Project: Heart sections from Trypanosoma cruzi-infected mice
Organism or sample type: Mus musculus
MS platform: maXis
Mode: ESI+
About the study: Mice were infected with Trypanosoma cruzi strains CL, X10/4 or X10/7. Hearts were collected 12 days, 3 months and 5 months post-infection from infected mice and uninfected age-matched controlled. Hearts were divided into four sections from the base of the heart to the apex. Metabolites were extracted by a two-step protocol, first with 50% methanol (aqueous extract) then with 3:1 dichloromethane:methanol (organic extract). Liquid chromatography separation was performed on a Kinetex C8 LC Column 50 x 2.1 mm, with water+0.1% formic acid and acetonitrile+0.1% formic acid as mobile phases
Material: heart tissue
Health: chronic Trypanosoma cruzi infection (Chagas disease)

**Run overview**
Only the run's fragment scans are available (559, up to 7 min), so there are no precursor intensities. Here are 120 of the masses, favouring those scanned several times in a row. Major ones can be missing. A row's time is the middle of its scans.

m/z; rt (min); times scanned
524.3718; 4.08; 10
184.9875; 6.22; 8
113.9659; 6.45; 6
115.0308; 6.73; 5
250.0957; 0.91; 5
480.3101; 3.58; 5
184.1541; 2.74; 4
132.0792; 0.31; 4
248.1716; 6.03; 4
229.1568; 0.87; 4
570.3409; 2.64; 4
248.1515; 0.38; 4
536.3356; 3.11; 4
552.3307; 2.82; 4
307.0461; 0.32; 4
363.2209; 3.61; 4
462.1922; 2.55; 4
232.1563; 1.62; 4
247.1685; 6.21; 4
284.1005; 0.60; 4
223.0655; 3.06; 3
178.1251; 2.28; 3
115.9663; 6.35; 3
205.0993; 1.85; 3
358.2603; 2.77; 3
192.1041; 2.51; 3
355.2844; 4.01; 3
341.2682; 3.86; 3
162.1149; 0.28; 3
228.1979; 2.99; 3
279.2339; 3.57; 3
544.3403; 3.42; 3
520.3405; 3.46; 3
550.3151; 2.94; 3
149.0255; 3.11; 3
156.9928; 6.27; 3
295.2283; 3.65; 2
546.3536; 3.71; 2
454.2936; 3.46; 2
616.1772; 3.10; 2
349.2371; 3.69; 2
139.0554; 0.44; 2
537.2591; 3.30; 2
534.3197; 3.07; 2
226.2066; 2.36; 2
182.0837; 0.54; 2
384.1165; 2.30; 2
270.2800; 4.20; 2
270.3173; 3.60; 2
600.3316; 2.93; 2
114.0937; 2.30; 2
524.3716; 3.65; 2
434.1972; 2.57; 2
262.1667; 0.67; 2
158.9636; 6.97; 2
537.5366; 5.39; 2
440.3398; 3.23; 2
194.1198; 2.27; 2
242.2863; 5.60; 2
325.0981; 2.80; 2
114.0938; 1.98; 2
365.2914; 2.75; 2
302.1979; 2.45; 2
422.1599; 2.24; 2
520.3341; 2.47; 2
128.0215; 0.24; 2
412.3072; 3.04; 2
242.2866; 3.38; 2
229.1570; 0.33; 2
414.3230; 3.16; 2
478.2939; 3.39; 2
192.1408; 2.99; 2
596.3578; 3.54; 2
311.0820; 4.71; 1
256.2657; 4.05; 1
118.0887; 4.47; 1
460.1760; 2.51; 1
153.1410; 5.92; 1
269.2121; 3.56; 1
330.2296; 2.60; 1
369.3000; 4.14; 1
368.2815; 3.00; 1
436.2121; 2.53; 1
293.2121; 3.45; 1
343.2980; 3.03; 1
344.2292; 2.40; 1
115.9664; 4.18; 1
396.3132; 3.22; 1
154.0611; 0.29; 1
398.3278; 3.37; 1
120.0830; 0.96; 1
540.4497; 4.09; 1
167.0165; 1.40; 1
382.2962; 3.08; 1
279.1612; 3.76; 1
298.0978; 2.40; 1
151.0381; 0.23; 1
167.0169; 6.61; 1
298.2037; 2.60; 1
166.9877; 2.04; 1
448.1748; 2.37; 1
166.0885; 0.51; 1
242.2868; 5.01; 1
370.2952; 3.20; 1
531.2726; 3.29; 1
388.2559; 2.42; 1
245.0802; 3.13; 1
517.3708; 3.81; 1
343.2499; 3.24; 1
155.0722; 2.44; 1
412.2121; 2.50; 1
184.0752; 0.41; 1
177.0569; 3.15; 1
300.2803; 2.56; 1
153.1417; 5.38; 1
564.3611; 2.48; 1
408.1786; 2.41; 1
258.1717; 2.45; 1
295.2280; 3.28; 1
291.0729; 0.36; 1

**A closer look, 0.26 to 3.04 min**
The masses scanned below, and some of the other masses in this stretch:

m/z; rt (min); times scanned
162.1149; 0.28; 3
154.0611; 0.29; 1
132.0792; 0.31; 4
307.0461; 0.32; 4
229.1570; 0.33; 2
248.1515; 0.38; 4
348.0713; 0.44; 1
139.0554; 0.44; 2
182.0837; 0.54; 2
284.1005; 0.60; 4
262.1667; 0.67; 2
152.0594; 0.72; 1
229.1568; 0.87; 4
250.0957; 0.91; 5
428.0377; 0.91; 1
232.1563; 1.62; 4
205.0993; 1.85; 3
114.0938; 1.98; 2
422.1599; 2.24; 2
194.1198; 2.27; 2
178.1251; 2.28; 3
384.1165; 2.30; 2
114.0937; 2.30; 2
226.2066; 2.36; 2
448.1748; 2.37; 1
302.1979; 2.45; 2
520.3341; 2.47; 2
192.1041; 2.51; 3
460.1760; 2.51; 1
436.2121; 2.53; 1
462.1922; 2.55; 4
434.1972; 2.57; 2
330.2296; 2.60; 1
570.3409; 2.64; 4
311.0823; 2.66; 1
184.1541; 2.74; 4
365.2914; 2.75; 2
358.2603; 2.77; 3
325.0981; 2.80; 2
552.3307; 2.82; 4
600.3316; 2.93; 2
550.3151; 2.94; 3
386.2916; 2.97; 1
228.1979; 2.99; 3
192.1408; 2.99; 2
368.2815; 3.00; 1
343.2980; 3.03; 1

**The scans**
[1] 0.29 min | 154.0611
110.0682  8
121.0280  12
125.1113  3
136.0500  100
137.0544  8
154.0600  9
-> Likely formula C6H7N3O2 ([M+H]+, ion C6H8N3O2+). (p = 0.94).
Peak formulas, by exact mass: 136.0500 C6H6N3O+ (H2O lost); 154.0600 precursor

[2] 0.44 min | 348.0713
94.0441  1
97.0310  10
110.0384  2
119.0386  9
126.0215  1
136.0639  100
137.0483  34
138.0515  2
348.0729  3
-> [M+H]+, C10H14N5O7P, Nc1ncnc2c1ncn2C1OC(COP(=O)(O)O)C(O)C1O, adenosine 5'-monophosphate [level 2] Regioisomers cannot be ruled out by MS2. Belongs to Nucleosides, nucleotides, and analogues > Purine nucleotides.

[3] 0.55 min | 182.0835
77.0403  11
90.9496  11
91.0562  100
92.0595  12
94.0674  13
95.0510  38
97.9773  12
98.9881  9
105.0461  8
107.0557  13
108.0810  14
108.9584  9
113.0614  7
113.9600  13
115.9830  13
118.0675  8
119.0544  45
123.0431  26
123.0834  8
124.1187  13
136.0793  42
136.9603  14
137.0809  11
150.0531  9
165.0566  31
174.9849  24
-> Neutral losses: NH3 to 165.0566, CH2O2 to 136.0793. Small ions: 113.0614 C6H9O2+. Formula: undetermined. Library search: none.

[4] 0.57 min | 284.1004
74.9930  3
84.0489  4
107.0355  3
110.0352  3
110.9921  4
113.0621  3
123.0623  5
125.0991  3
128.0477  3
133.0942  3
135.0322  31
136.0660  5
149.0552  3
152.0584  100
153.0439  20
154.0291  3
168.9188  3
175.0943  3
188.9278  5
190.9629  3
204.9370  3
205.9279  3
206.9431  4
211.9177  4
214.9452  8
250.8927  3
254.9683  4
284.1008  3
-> Likely formula C10H13N5O5 ([M+H]+, ion C10H14N5O5+). (p = 0.94). Likely class: Purine nucleosides.
Structure candidates for C10H13N5O5 [M+H]+, most likely first: Guanosine, Nc1nc2c(ncn2C2OC(CO)C(O)C2O)c(=O)[nH]1: 0.41; something else: 0.59

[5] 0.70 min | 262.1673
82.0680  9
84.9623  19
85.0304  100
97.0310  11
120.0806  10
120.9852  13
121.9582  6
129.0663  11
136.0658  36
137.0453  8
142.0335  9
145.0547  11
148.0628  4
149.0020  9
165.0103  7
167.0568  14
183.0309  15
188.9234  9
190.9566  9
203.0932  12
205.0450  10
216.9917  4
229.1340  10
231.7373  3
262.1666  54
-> Best ion formula, uncertain: C12H24NO5+. A better scan would help confirm this. Much of the strong signal is not assigned to this ion.

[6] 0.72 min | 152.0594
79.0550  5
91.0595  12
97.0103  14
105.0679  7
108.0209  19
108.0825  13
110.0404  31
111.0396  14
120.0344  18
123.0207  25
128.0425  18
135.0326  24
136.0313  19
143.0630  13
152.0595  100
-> Neutral losses: NH3 to 135.0326, CH4O to 120.0344. Small ions: 79.0550 C6H7+. Formula: undetermined. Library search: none.

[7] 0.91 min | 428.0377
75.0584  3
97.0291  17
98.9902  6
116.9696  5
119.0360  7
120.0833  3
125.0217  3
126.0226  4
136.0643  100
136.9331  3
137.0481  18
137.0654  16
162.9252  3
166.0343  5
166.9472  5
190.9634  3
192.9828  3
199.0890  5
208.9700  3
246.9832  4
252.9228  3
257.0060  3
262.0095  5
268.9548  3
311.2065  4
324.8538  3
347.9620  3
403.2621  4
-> [M+H]+ of C10H15N5O10P2: Adenosine 3',5'-diphosphate, Nc1ncnc2c1ncn2C1OC(COP(=O)(O)O)C(OP(=O)(O)O)C1O, or an isomer much like it. (p = 0.93).
Structure candidates for C10H15N5O10P2 [M+H]+, most likely first: Adenosine 3',5'-diphosphate, Nc1ncnc2c1ncn2C1OC(COP(=O)(O)O)C(OP(=O)(O)O)C1O: 0.48; adenosine-2'-5'-diphosphate, Nc1ncnc2c1ncn2C1OC(COP(=O)(O)O)C(O)C1OP(=O)(O)O: 0.24; Adenosine 5'-diphosphate, Nc1ncnc2c1ncn2C1OC(COP(=O)(O)OP(=O)(O)O)C(O)C1O: 0.11; Nc1ncnc2c1ncn2C1OC(COP(=O)(O)O)C(O)(P(=O)(O)O)C1O: 0.03; something else: 0.14
Peak formulas, by exact mass: 97.0291 C5H5O2+; 166.0343 C4H8NO6+

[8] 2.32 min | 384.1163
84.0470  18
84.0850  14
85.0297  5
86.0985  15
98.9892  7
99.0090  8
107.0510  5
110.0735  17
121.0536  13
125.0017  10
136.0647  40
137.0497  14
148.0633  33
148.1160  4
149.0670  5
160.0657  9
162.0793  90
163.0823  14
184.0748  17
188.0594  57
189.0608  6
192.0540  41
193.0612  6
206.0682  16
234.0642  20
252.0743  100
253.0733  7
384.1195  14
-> [M+H]+ of C14H17N5O8. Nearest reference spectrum S-N6-succinyladenosine, O=C(O)CC(Nc1ncnc2c1ncn2C1OC(CO)C(O)C1O)C(=O)O; the fit is partial, so an isomer is as likely. Class: Nucleosides, nucleotides, and analogues / Purine nucleosides.
Peak formulas, by exact mass: 85.0297 C4H5O2+; 384.1195 precursor

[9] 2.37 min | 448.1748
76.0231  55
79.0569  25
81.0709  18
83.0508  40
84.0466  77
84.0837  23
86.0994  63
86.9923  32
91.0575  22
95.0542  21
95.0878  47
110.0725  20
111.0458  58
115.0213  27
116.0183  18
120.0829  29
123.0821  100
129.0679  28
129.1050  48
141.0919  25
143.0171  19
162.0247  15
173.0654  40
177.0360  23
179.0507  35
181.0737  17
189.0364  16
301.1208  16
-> Composition C18H30N3O8S+; not identified further. (p = 0.91). Likely class: Carboxylic acids and derivatives.
Peak formulas, by exact mass: 76.0231 C2H6NS+; 81.0709 C6H9+; 83.0508 C5H7O+; 91.0575 C4H11S+; 110.0725 C5H8N3+; 111.0458 C6H7O2+; 115.0213 C5H7OS+; 120.0829 C5H14NS+; 123.0821 C8H11O+; 141.0919 C8H13O2+; 177.0360 C10H9OS+; 179.0507 C13H7O+

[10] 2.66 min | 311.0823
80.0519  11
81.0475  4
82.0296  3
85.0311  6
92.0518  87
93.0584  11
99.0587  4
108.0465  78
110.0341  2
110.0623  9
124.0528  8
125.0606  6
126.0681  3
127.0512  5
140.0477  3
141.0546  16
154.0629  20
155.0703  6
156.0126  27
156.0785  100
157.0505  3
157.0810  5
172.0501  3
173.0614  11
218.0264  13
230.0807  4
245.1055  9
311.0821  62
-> [M+H]+, C12H14N4O4S, COc1cc(NS(=O)(=O)c2ccc(N)cc2)nc(OC)n1, Sulfadimethoxine [level 2].
Peak formulas, by exact mass: 82.0296 C4H4NO+; 92.0518 C3H10NS+; 125.0606 C7H9O2+ (C5H6N4O2S lost); 127.0512 C5H7N2O2+ (C7H8N2O2S lost); 141.0546 C7H9O3+ (C5H6N4OS lost); 155.0703 C8H11O3+ (C4H4N4OS lost); 156.0126 C6H6NO2S+ (piece *S(=O)(=O)c1ccc(N)cc1); 172.0501 C9H6N3O+ (C3H9NO3S lost); 218.0264 C11H8NO2S+ (CH7N3O2 lost); 245.1055 C12H13N4O2+ (H2O2S lost); 311.0821 precursor

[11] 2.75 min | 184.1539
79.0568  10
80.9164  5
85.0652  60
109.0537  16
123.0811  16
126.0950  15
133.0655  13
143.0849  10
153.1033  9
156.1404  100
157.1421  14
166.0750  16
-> Reads as inorganic or metal-containing ion. A better scan would help confirm this. (p = 0.78)

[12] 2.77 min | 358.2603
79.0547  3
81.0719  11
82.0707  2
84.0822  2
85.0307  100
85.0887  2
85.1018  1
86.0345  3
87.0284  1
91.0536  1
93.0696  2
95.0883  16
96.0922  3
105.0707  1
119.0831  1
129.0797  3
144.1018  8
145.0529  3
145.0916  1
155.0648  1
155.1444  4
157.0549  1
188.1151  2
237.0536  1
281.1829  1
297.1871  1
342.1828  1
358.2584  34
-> Composition C19H36NO5+; not identified further. A better scan would help confirm this. Much of the strong signal is not assigned to this ion.

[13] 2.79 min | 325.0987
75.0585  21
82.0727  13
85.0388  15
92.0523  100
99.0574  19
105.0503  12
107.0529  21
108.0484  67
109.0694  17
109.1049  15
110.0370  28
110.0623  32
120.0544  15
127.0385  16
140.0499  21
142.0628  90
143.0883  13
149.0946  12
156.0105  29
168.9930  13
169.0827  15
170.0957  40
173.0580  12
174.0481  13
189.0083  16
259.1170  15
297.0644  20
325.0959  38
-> Best ion formula, uncertain: C13H17N4O4S+. (p = 0.56). Likely class: Benzene and substituted derivatives.
Structure candidates for C13H16N4O4S [M+H]+, most likely first: CCOc1ncnc(NS(=O)(=O)c2ccc(N)cc2)c1OC: 0.13; something else: 0.87
Peak formulas, by exact mass: 85.0388 C3H5N2O+; 92.0523 C3H10NS+; 107.0529 C4H11OS+; 108.0484 C3H10NOS+; 120.0544 C6H6N3+; 127.0385 C6H7O3+ (C7H10N4OS lost); 156.0105 C6H6NO2S+ (C7H11N3O2 lost); 170.0957 C12H12N+ (CH5N3O4S lost); 189.0083 C4H5N4O3S+ (C9H12O lost); 259.1170 C13H15N4O2+ (H2O2S lost); 297.0644 C11H13N4O4S+ (C2H4 lost); 325.0959 precursor

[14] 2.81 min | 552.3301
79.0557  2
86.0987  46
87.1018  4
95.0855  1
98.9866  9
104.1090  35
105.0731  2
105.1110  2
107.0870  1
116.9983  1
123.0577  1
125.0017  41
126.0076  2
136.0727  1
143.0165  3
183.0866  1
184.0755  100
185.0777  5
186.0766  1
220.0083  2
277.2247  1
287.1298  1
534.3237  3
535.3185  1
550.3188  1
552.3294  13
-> A weak lead: PC 18:1;O, C26H50NO9P, [M+H]+. (p = 0.75).
Peak formulas, by exact mass: 184.0755 C12H10NO+; 552.3294 precursor

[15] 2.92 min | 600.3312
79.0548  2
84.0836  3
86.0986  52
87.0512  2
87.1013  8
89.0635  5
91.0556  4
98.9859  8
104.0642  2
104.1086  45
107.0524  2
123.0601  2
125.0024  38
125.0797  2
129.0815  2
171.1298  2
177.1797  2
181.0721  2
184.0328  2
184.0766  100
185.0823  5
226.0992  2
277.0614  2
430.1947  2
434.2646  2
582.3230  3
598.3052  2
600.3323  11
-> Likely formula C30H50NO9P ([M+H]+, ion C30H51NO9P+). (p = 0.71). Likely class: Glycerophospholipids.
Peak formulas, by exact mass: 98.9859 H4O4P+; 104.1086 C5H14NO+; 184.0766 C12H10NO+; 600.3323 precursor

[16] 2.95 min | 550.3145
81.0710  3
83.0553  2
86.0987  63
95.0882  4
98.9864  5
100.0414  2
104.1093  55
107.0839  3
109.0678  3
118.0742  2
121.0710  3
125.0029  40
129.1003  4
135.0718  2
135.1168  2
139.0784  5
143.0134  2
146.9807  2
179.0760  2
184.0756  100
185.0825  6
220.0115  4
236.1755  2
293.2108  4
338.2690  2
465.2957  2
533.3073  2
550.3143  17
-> Composition C26H49NO9P+; not identified further. (p = 0.93).
Peak formulas, by exact mass: 184.0756 C12H10NO+; 185.0825 C9H13O4+; 293.2108 C18H29O3+; 550.3143 precursor

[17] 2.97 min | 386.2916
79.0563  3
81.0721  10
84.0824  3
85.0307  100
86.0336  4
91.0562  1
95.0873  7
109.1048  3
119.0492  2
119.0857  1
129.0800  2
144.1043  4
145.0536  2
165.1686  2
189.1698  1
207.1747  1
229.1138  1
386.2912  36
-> Best ion formula, uncertain: C21H40NO5+. A better scan would help confirm this. Much of the strong signal is not assigned to this ion.

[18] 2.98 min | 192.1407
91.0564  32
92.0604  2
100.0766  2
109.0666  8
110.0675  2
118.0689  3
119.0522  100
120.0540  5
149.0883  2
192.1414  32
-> Formula candidates: C9H22NOS+ 0.34. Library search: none.

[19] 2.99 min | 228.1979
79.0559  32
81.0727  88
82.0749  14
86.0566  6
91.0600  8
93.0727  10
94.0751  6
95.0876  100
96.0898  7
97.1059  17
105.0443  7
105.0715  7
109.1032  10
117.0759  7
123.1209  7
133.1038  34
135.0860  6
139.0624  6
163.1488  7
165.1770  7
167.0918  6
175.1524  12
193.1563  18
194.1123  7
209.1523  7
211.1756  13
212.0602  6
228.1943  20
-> Composition C13H26NO2+; not identified further. A better scan would help confirm this. Much of the strong signal is not assigned to this ion.

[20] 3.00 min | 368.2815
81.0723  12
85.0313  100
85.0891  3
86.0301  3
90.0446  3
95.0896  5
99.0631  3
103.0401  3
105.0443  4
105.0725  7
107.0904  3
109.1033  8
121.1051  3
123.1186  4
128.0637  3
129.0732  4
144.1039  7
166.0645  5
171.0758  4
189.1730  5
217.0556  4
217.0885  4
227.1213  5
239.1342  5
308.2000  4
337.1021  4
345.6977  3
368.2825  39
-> Composition C21H38NO4+; not identified further. A better scan would help confirm this. Much of the strong signal is not assigned to this ion.

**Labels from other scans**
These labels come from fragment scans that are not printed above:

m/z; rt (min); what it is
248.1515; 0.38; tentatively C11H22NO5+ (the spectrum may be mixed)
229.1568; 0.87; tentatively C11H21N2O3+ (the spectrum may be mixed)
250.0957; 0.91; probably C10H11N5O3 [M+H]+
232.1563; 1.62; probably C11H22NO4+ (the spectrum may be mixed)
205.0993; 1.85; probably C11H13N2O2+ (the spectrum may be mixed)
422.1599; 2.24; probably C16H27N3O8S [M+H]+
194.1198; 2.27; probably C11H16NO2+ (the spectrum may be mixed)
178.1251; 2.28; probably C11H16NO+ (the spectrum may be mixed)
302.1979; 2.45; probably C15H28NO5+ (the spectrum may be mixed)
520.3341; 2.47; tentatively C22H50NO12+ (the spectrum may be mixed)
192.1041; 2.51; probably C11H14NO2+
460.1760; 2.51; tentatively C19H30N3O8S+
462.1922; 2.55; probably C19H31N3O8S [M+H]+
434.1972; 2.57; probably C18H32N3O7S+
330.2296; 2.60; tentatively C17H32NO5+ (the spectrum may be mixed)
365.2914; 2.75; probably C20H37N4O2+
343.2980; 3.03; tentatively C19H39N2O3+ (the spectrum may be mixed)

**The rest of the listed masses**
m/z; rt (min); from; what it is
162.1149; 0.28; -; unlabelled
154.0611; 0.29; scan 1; probably C6H7N3O2 [M+H]+
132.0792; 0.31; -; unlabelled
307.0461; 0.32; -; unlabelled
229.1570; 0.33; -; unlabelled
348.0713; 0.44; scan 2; putatively adenosine 5'-monophosphate, C10H14N5O7P [M+H]+
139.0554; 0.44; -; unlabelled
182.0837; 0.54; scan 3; unlabelled
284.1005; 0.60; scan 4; probably C10H13N5O5 [M+H]+
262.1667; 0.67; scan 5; tentatively C12H24NO5+ (the spectrum may be mixed)
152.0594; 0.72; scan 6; unlabelled
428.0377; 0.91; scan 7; Adenosine 3',5'-diphosphate or an isomer, C10H15N5O10P2 [M+H]+
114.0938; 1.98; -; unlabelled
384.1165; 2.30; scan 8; tentatively S-N6-succinyladenosine or an isomer, C14H17N5O8 [M+H]+
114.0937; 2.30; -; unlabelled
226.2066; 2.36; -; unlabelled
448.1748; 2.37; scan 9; C18H30N3O8S+
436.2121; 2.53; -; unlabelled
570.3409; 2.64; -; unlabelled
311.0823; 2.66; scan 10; putatively Sulfadimethoxine, C12H14N4O4S [M+H]+, often an added standard
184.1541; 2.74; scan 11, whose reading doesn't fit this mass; unlabelled
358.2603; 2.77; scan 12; probably C19H36NO5+ (the spectrum may be mixed)
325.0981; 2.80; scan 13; tentatively C13H17N4O4S+
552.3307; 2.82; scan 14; tentatively PC 18:1;O, C26H50NO9P [M+H]+
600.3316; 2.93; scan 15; probably C30H50NO9P [M+H]+
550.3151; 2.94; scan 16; C26H49NO9P+
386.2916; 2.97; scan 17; tentatively C21H40NO5+ (the spectrum may be mixed)
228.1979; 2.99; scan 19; probably C13H26NO2+ (the spectrum may be mixed)
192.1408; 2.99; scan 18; unlabelled
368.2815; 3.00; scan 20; probably C21H38NO4+ (the spectrum may be mixed)